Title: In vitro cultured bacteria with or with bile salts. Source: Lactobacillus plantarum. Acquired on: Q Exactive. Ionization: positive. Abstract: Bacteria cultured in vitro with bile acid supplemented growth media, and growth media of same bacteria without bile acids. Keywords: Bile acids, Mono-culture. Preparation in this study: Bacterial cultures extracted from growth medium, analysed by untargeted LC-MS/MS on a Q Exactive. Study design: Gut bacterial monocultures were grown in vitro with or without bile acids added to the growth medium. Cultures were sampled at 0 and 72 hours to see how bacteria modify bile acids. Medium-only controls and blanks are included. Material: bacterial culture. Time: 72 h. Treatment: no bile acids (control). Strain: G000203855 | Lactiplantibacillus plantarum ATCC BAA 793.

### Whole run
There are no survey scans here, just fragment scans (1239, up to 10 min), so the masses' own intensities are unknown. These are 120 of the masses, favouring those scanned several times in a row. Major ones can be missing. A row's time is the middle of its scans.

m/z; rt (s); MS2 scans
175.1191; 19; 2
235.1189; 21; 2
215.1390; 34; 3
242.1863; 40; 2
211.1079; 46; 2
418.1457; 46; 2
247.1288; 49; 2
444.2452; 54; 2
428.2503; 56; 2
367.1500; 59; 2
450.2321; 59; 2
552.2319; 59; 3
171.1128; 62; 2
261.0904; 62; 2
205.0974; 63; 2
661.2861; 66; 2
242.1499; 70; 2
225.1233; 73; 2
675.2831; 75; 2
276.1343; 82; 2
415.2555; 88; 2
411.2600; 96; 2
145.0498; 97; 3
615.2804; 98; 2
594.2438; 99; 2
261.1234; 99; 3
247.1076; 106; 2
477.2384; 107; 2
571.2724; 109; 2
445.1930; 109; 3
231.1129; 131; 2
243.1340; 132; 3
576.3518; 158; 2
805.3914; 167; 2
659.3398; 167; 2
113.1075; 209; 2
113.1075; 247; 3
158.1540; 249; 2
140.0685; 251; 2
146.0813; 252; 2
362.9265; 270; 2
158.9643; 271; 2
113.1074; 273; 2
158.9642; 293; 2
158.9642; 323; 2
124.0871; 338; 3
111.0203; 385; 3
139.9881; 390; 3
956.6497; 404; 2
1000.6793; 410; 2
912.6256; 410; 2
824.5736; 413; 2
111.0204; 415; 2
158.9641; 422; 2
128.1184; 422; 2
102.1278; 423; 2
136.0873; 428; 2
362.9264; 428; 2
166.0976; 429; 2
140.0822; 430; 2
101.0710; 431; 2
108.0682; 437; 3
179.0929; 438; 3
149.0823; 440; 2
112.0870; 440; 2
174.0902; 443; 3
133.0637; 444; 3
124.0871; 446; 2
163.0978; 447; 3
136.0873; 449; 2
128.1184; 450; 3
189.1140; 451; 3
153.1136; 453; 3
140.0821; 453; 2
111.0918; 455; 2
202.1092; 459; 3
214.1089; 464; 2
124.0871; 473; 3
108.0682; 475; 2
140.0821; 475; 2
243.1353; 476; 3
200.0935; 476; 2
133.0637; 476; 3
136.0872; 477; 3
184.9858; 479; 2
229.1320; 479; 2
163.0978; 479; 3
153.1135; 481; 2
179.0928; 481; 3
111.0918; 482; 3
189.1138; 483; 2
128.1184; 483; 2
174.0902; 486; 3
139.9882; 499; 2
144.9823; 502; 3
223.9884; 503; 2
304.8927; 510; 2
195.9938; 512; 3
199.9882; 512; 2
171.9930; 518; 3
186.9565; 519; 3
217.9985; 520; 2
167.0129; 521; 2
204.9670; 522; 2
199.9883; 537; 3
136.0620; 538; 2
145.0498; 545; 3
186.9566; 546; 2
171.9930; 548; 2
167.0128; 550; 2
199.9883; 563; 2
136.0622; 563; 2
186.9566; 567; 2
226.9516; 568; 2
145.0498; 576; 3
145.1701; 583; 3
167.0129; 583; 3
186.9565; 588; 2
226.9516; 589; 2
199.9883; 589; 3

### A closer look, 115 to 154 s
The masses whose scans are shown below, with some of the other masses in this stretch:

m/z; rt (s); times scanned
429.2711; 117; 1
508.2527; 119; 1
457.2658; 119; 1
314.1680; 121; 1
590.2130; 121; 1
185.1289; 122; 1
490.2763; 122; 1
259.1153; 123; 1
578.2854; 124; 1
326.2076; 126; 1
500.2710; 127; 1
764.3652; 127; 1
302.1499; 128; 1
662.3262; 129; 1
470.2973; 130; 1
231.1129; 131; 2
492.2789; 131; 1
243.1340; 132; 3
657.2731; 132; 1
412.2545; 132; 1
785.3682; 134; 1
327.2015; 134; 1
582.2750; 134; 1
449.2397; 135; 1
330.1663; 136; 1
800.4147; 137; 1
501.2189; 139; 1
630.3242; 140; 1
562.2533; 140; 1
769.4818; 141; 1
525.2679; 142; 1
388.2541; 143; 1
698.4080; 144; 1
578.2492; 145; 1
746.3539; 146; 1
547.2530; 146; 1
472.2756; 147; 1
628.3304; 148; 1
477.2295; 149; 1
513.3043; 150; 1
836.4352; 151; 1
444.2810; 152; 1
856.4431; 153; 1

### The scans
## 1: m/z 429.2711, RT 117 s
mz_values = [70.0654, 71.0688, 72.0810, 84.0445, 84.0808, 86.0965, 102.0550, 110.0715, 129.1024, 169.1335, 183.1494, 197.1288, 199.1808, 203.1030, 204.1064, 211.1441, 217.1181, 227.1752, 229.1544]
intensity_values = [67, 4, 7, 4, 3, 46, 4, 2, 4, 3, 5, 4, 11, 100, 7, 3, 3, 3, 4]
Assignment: Likely formula C20H36N4O6 ([M+H]+, ion C20H37N4O6+). (p = 0.98). Class: Polypeptides.
Peak assignments:
  70.0654 C4H8N+
  72.0810 C4H10N+
  86.0965 C5H12N+
  183.1494 C10H19N2O+
  199.1808 C11H23N2O+
  203.1030 C8H15N2O4+

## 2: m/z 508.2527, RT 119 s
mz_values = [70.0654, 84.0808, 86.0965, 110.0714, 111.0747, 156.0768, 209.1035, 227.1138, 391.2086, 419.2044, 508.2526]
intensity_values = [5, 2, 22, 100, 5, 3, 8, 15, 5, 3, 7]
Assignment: Likely formula C22H33N7O7 ([M+H]+, ion C22H34N7O7+). (p = 0.96). Class: Polypeptides.
Candidates for C22H33N7O7 [M+H]+, with the chance of each:
  21% CCC(C)C(NC(=O)CNC(=O)C1CCC(=O)N1)C(=O)NC(Cc1cnc[nH]1)C(=O)NC(C)C(=O)O (in silico)
  79% something else
Peak assignments:
  70.0654 C4H8N+
  86.0965 C5H12N+
  110.0714 C5H8N3+
  209.1035 C9H13N4O2+
  227.1138 C9H15N4O3+
  391.2086 C18H27N6O4+
  508.2526 C22H34N7O7+ precursor

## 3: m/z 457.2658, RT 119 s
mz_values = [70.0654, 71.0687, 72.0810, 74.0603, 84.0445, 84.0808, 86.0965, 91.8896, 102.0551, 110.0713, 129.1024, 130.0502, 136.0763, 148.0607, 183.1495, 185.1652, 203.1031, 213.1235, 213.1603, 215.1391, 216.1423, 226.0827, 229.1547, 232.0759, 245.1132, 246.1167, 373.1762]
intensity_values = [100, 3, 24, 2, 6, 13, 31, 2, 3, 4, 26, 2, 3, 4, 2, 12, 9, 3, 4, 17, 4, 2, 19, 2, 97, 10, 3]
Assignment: The ion is C21H37N4O7+. (p = 0.99). Class: Polypeptides.
Peak assignments:
  70.0654 C4H8N+
  72.0810 C4H10N+
  84.0445 C4H6NO+
  84.0808 C5H10N+
  86.0965 C5H12N+
  110.0713 C5H8N3+
  129.1024 C6H13N2O+
  148.0607 C5H10NO4+
  185.1652 C10H21N2O+
  203.1031 C8H15N2O4+
  215.1391 C10H19N2O3+
  229.1547 C11H21N2O3+
  245.1132 C10H17N2O5+

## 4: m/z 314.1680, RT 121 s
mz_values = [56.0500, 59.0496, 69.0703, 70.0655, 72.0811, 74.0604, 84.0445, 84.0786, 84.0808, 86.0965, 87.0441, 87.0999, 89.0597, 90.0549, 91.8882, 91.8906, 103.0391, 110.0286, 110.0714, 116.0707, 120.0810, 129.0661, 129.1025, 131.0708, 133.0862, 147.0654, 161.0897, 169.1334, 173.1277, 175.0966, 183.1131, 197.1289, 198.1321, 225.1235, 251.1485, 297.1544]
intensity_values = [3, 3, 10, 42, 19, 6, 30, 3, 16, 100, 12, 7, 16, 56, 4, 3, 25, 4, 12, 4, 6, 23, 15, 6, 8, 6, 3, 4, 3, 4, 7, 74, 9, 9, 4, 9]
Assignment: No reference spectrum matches. No formula scored well. By mass alone: 147.0654 C6H11O4+, 133.0862 C6H13O3+, 131.0708 C6H11O3+, 129.1025 C6H13N2O+, 129.0661 C5H9N2O2+, 120.0810 C8H10N+, 110.0714 C5H8N3+, 103.0391 C4H7O3+, 90.0549 C3H8NO2+, 89.0597 C4H9O2+, 87.0441 C4H7O2+, 86.0965 C5H12N+, 84.0808 C5H10N+, 84.0445 C4H6NO+, 74.0604 C3H8NO+, 72.0811 C4H10N+, 70.0655 C4H8N+, 69.0703 C5H9+. Commonly read as 89.0597 (polyethylene glycol unit), 86.0965 (leucine or isoleucine immonium), 84.0808 (lysine or pipecolate immonium), though other structures fit.

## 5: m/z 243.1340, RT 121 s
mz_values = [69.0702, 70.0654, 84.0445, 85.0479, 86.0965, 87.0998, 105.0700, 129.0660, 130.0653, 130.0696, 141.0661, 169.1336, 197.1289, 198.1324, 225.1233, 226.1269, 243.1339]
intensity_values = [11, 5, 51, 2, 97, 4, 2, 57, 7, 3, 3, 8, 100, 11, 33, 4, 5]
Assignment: The ion is C11H19N2O4+. (p = 1.00). Class: Carboxylic acids and derivatives.
Peak assignments:
  69.0702 C5H9+
  70.0654 C4H8N+
  84.0445 C4H6NO+
  86.0965 C5H12N+
  129.0660 C5H9N2O2+
  130.0653 C9H8N+
  169.1336 C9H17N2O+ (loss of C2H2O3)
  197.1289 C10H17N2O2+ (loss of CH2O2)
  225.1233 C11H17N2O3+ (loss of H2O)
  243.1339 C11H19N2O4+ precursor

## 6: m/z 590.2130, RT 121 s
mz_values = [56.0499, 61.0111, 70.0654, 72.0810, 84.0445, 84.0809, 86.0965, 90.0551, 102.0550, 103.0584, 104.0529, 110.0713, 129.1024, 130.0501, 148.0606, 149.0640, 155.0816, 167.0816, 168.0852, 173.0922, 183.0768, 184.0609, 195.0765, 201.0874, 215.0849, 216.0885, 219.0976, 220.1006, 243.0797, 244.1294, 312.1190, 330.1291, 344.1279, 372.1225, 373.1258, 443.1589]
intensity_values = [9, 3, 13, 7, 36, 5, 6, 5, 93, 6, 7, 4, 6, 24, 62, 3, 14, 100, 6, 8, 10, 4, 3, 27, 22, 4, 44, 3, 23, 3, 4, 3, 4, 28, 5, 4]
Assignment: Likely formula C23H35N5O11S ([M+H]+, ion C23H36N5O11S+). (p = 0.98).
Candidates for C23H35N5O11S [M+H]+, with the chance of each:
  23% CSCCC(NC(=O)C1CCC(=O)N1)C(=O)NC(CCC(=O)O)C(=O)NC(C)C(=O)NC(CCC(=O)O)C(=O)O (in silico)
  77% something else
Peak assignments:
  56.0499 C3H6N+
  70.0654 C4H8N+
  72.0810 C4H10N+
  84.0445 C4H6NO+
  84.0809 C5H10N+
  86.0965 C5H12N+
  90.0551 C3H8NO2+
  102.0550 C4H8NO2+
  104.0529 C4H10NS+
  129.1024 C6H13N2O+
  130.0501 C5H8NO3+
  148.0606 C5H10NO4+
  155.0816 C7H11N2O2+
  167.0816 C8H11N2O2+
  173.0922 C7H13N2O3+
  183.0768 C8H11N2O3+
  184.0609 C8H10NO4+
  201.0874 C8H13N2O4+
  219.0976 C8H15N2O5+
  312.1190 C13H18N3O6+
  372.1225 C15H22N3O6S+

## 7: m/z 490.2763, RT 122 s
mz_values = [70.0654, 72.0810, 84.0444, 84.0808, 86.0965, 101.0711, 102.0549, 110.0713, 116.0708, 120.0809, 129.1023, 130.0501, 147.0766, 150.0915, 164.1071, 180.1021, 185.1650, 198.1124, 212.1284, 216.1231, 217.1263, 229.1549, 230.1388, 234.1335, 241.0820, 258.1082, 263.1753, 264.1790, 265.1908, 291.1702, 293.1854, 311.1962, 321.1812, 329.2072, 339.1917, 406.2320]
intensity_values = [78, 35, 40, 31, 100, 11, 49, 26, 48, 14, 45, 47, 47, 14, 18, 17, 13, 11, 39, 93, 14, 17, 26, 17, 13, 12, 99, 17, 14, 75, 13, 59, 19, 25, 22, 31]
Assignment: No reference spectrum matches. Candidate ion formulas, none certain: C22H40N3O9+ 0.31. By mass alone: 164.1071 C10H14NO+, 150.0915 C9H12NO+, 147.0766 C5H11N2O3+, 130.0501 C5H8NO3+, 129.1023 C6H13N2O+, 120.0809 C8H10N+, 116.0708 C5H10NO2+, 110.0713 C5H8N3+, 102.0549 C4H8NO2+, 101.0711 C4H9N2O+, 86.0965 C5H12N+, 84.0808 C5H10N+, 84.0444 C4H6NO+, 72.0810 C4H10N+, 70.0654 C4H8N+. Commonly read as 110.0713 (histidine immonium), 86.0965 (leucine or isoleucine immonium), 84.0808 (lysine or pipecolate immonium), though other structures fit.

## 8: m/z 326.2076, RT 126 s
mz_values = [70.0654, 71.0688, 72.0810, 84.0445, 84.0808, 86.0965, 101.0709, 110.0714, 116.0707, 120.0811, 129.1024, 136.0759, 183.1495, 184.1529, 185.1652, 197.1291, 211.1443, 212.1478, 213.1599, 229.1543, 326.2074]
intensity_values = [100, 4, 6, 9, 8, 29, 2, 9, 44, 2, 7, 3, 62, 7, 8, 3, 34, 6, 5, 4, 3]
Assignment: [M+H]+ of C16H27N3O4; a weak lead is Pro-Ile-Pro, CCC(C)C(NC(=O)C1CCCN1)C(=O)N1CCCC1C(=O)O or something close to it. (p = 0.50).
Candidates for C16H27N3O4 [M+H]+, with the chance of each:
  39% Pro-Ile-Pro, CCC(C)C(NC(=O)C1CCCN1)C(=O)N1CCCC1C(=O)O
  7% Pro-Leu-Pro, CC(C)CC(NC(=O)C1CCCN1)C(=O)N1CCCC1C(=O)O
  4% Ile-Pro-Pro, CCC(C)C(N)C(=O)N1CCCC1C(=O)N1CCCC1C(=O)O
  50% something else
Peak assignments:
  70.0654 C4H8N+
  72.0810 C4H10N+
  84.0445 C4H6NO+
  84.0808 C5H10N+
  86.0965 C5H12N+
  110.0714 C5H8N3+
  116.0707 C5H10NO2+
  129.1024 C6H13N2O+
  183.1495 C10H19N2O+
  185.1652 C10H21N2O+
  211.1443 C11H19N2O2+
  213.1599 C11H21N2O2+
  326.2074 C16H28N3O4+ precursor

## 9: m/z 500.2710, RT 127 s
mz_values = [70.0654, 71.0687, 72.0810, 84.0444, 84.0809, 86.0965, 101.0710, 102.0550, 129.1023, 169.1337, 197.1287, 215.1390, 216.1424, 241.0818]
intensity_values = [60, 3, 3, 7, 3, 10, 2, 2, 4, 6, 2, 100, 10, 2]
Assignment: Tentative composition C22H38N5O8+. (p = 0.82).
Peak assignments:
  70.0654 C4H8N+
  84.0444 C4H6NO+
  86.0965 C5H12N+
  169.1337 C9H17N2O+
  215.1390 C10H19N2O3+

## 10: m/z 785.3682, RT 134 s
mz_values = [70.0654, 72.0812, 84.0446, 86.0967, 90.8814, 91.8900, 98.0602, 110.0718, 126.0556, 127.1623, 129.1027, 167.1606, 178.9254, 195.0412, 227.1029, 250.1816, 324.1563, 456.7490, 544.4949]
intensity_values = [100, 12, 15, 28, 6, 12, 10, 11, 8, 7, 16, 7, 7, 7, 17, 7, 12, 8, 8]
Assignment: Likely formula C33H52N8O14 ([M+H]+, ion C33H53N8O14+). (p = 0.90). Class: Polypeptides. This scan alone may not settle the call.
Candidates for C33H52N8O14 [M+H]+, with the chance of each:
  8% CC(C)CC(NC(=O)C(CCC(=O)O)NC(=O)C1CCCN1C(=O)C1CCCN1C(=O)C(CO)NC(=O)C(N)CCC(=O)O)C(=O)NC(CC(N)=O)C(=O)O (in silico)
  3% CCC(C)C(NC(=O)C(CCC(=O)O)NC(=O)C1CCCN1C(=O)C1CCCN1C(=O)C(CO)NC(=O)C(N)CCC(=O)O)C(=O)NC(CC(N)=O)C(=O)O (in silico)
  89% something else
Peak assignments:
  70.0654 C4H8N+
  72.0812 C4H10N+
  84.0446 C4H6NO+
  86.0967 C5H12N+
  98.0602 C5H8NO+
  110.0718 C5H8N3+
  126.0556 C6H8NO2+
  129.1027 C6H13N2O+
  227.1029 C10H15N2O4+

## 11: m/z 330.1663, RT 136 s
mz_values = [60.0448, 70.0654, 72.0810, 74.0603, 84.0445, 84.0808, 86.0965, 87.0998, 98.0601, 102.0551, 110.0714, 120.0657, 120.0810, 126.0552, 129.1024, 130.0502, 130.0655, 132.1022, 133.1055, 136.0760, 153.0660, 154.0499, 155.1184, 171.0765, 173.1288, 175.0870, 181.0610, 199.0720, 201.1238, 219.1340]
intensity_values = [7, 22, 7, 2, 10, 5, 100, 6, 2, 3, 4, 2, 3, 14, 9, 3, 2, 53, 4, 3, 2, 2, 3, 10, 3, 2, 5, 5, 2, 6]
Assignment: Likely formula C14H23N3O6 ([M+H]+, ion C14H24N3O6+). (p = 0.75).
Candidates for C14H23N3O6 [M+H]+, with the chance of each:
  7% CC(C)CC(NC(=O)C(CO)NC(=O)C1CCC(=O)N1)C(=O)O (in silico)
  7% CCC(C)C(NC(=O)C(CO)NC(=O)C1CCC(=O)N1)C(=O)O (in silico)
  86% something else
Peak assignments:
  60.0448 C2H6NO+
  70.0654 C4H8N+
  72.0810 C4H10N+
  84.0445 C4H6NO+
  84.0808 C5H10N+
  86.0965 C5H12N+
  110.0714 C5H8N3+
  126.0552 C6H8NO2+
  129.1024 C6H13N2O+
  132.1022 C6H14NO2+
  171.0765 C7H11N2O3+
  181.0610 C8H9N2O3+
  199.0720 C8H11N2O4+
  219.1340 C9H19N2O4+

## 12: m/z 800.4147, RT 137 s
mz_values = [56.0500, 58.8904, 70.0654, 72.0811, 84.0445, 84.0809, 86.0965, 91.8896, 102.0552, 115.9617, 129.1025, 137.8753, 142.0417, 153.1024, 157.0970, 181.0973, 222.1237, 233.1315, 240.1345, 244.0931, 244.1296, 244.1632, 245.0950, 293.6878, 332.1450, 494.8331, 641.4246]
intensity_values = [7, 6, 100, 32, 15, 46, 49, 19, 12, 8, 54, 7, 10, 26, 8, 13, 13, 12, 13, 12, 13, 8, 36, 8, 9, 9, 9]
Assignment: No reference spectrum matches. No formula scored well. By mass alone: 157.0970 C7H13N2O2+, 153.1024 C8H13N2O+, 129.1025 C6H13N2O+, 102.0552 C4H8NO2+, 86.0965 C5H12N+, 84.0809 C5H10N+, 84.0445 C4H6NO+, 72.0811 C4H10N+, 70.0654 C4H8N+, 56.0500 C3H6N+. Commonly read as 86.0965 (leucine or isoleucine immonium), 84.0809 (lysine or pipecolate immonium), 70.0654 (proline immonium), though other structures fit.

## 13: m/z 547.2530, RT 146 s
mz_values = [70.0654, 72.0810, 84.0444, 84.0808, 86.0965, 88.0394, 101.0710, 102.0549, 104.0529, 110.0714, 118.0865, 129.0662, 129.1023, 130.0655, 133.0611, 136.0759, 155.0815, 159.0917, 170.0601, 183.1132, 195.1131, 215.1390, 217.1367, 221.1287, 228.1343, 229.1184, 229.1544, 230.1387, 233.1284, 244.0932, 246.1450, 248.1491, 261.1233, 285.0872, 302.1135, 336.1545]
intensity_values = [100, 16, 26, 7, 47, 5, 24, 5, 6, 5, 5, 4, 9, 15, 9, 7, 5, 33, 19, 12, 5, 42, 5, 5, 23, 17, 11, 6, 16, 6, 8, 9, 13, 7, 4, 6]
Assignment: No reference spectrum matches. No formula scored well. By mass alone: 159.0917 C10H11N2+, 155.0815 C7H11N2O2+, 136.0759 C8H10NO+, 130.0655 C9H8N+, 129.1023 C6H13N2O+, 110.0714 C5H8N3+, 102.0549 C4H8NO2+, 101.0710 C4H9N2O+, 88.0394 C3H6NO2+, 86.0965 C5H12N+, 84.0808 C5H10N+, 84.0444 C4H6NO+, 72.0810 C4H10N+, 70.0654 C4H8N+. Commonly read as 159.0917 (tryptophan immonium), 86.0965 (leucine or isoleucine immonium), 84.0444 (glutamate or glutamine fragment), though other structures fit.

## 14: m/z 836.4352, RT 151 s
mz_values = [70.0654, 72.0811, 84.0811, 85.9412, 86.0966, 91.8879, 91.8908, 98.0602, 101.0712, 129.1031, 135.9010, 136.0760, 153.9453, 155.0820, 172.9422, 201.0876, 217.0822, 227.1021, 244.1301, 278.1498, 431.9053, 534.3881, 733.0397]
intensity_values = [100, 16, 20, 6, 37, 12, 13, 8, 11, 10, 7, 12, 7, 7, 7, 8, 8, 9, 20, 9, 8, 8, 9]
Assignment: Tentative composition C46H58N7O8+. (p = 0.79).
Peak assignments:
  70.0654 C4H8N+
  72.0811 C4H10N+
  84.0811 C5H10N+
  86.0966 C5H12N+
  98.0602 C5H8NO+
  101.0712 C4H9N2O+
  129.1031 C6H13N2O+
  136.0760 C8H10NO+
  155.0820 C7H11N2O2+
  217.0822 C8H13N2O5+
  227.1021 C10H15N2O4+
  278.1498 C14H20N3O3+

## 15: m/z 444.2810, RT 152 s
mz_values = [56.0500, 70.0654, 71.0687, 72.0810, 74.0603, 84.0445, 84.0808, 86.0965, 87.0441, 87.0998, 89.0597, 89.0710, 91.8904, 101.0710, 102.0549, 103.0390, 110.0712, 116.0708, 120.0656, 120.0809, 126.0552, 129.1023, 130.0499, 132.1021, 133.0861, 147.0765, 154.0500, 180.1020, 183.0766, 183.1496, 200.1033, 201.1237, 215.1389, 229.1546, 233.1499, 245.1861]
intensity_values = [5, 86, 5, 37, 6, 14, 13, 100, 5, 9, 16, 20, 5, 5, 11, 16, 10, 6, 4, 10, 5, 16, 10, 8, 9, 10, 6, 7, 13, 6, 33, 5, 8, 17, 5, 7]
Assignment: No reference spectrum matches. Candidate ion formulas, none certain: C20H38N5O6+ 0.09. By mass alone: 154.0500 C7H8NO3+, 147.0765 C5H11N2O3+, 133.0861 C6H13O3+, 132.1021 C6H14NO2+, 130.0499 C5H8NO3+, 129.1023 C6H13N2O+, 126.0552 C6H8NO2+, 120.0809 C8H10N+, 116.0708 C5H10NO2+, 110.0712 C5H8N3+, 103.0390 C4H7O3+, 102.0549 C4H8NO2+, 89.0710 C3H9N2O+, 89.0597 C4H9O2+, 86.0965 C5H12N+, 84.0808 C5H10N+, 84.0445 C4H6NO+, 74.0603 C3H8NO+, 72.0810 C4H10N+, 70.0654 C4H8N+. Commonly read as 89.0597 (polyethylene glycol unit), 86.0965 (leucine or isoleucine immonium), 70.0654 (proline immonium), though other structures fit.

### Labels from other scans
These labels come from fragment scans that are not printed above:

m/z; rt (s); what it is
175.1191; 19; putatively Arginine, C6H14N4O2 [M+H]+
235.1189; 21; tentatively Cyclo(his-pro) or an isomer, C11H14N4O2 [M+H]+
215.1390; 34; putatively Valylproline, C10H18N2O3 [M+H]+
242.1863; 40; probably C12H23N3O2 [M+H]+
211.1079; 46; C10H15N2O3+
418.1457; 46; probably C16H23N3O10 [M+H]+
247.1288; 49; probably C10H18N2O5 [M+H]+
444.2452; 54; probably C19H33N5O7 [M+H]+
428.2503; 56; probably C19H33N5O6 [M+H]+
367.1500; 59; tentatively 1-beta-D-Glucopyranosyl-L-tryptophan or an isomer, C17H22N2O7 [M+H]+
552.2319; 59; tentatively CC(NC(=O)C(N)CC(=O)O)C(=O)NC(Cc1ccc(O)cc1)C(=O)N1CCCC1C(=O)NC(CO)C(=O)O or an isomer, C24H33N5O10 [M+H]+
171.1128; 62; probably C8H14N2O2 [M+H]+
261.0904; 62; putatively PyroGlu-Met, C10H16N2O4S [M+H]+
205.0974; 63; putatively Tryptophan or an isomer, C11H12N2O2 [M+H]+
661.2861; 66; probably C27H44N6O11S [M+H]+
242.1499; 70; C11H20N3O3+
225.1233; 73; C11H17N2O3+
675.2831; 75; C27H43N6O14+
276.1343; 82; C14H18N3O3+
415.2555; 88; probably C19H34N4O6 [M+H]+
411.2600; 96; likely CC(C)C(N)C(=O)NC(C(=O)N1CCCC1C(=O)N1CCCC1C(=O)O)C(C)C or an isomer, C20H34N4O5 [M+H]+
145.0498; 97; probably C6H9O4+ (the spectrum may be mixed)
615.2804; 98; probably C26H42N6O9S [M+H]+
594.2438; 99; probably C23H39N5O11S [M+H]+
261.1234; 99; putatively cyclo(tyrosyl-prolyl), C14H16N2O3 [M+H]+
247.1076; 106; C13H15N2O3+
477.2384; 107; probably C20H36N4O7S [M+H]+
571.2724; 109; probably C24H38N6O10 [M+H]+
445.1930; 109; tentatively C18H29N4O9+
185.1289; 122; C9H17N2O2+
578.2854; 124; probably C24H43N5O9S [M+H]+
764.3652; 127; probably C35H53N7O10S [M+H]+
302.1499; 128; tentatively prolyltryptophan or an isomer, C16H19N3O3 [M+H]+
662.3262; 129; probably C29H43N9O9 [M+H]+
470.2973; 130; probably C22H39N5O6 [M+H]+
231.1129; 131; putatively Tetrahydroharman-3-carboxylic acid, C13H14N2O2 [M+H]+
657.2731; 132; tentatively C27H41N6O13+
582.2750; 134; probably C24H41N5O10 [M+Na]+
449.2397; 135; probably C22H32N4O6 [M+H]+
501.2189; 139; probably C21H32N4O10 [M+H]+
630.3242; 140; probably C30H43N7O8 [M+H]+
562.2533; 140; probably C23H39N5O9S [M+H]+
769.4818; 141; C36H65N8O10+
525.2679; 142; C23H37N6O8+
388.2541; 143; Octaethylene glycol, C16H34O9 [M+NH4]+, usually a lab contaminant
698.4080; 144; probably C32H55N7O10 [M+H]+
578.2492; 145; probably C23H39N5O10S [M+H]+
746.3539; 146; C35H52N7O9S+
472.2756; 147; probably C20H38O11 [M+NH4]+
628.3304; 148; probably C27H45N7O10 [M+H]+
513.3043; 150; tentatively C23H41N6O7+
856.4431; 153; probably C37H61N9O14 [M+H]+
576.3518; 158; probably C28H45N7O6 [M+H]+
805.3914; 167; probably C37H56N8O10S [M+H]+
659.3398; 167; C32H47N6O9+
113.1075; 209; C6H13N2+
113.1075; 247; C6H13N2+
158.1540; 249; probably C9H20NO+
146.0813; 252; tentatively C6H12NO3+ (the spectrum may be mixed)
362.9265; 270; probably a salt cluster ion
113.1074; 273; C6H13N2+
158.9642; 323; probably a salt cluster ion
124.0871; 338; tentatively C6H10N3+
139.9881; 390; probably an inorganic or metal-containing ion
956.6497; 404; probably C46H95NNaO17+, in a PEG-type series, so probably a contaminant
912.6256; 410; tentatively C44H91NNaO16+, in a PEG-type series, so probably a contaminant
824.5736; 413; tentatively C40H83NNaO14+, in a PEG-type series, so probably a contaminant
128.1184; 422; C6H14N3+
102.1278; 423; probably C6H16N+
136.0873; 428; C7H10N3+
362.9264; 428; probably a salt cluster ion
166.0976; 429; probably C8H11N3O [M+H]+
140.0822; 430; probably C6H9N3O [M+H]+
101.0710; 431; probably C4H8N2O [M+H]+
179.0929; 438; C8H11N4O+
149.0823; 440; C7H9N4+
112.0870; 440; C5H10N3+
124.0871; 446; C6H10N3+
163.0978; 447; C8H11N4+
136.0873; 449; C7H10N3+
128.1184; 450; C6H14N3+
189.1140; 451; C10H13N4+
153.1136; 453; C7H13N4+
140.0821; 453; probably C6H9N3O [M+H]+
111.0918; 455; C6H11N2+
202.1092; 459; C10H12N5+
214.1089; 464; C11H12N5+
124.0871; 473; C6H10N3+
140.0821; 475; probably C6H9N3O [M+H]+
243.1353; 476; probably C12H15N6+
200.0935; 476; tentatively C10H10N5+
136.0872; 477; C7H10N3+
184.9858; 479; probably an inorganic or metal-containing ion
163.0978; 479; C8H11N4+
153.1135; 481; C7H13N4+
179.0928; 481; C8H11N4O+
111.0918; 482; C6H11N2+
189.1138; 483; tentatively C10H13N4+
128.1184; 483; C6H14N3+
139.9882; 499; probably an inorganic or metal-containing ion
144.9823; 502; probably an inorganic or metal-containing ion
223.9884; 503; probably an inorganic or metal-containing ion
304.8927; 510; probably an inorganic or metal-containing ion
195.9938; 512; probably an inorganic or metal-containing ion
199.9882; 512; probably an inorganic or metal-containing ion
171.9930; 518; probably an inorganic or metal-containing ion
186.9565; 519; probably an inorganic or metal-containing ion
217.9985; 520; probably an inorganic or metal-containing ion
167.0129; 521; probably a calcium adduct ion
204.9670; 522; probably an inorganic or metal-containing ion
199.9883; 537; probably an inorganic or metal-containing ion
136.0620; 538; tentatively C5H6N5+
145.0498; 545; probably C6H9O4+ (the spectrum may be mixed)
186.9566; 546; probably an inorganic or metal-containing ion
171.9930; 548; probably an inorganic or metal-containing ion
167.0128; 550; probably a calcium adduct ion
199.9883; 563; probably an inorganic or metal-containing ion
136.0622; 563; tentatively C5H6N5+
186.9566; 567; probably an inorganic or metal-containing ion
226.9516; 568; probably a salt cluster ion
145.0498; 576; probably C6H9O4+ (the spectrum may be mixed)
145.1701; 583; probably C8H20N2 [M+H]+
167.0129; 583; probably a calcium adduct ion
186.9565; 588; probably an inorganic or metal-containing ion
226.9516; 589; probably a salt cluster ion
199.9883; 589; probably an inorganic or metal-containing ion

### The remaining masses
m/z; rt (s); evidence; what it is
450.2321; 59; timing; probably [M+Na]+ of the molecule that gives 428.2503 (C19H33N5O6)
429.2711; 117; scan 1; probably C20H36N4O6 [M+H]+
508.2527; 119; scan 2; probably C22H33N7O7 [M+H]+
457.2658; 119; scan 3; C21H37N4O7+
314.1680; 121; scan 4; unlabelled
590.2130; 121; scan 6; probably C23H35N5O11S [M+H]+
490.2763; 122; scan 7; unlabelled
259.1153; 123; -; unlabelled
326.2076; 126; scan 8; tentatively Pro-Ile-Pro or an isomer, C16H27N3O4 [M+H]+
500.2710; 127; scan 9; tentatively C22H38N5O8+
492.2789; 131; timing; probably [M+Na]+ of the molecule that gives 470.2973 (C22H39N5O6)
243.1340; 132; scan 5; C11H19N2O4+
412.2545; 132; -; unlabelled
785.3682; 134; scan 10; probably C33H52N8O14 [M+H]+
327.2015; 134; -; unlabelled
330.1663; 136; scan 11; probably C14H23N3O6 [M+H]+
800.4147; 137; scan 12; unlabelled
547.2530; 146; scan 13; unlabelled
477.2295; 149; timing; probably [M+Na]+ of the molecule that gives 472.2756 (C20H38O11)
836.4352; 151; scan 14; tentatively C46H58N7O8+
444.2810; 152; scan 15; unlabelled
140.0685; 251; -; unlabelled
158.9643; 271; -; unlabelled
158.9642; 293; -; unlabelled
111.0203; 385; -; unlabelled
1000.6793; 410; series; probably a PEG-type polymer or detergent, in a series 44.026 Da apart in neutral mass
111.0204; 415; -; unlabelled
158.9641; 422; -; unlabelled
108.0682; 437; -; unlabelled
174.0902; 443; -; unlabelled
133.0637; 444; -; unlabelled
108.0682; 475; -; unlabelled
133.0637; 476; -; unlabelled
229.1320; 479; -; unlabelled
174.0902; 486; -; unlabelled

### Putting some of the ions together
- At 56 s, 2 masses probably come from one molecule, C19H33N5O6: 428.2503 [M+H]+ and 450.2321 [M+Na]+.
- At 130 s, 2 masses probably come from one molecule, C22H39N5O6: 470.2973 [M+H]+ and 492.2789 [M+Na]+.
- At 147 s, 2 masses probably come from one molecule, C20H38O11: 472.2756 [M+NH4]+ and 477.2295 [M+Na]+.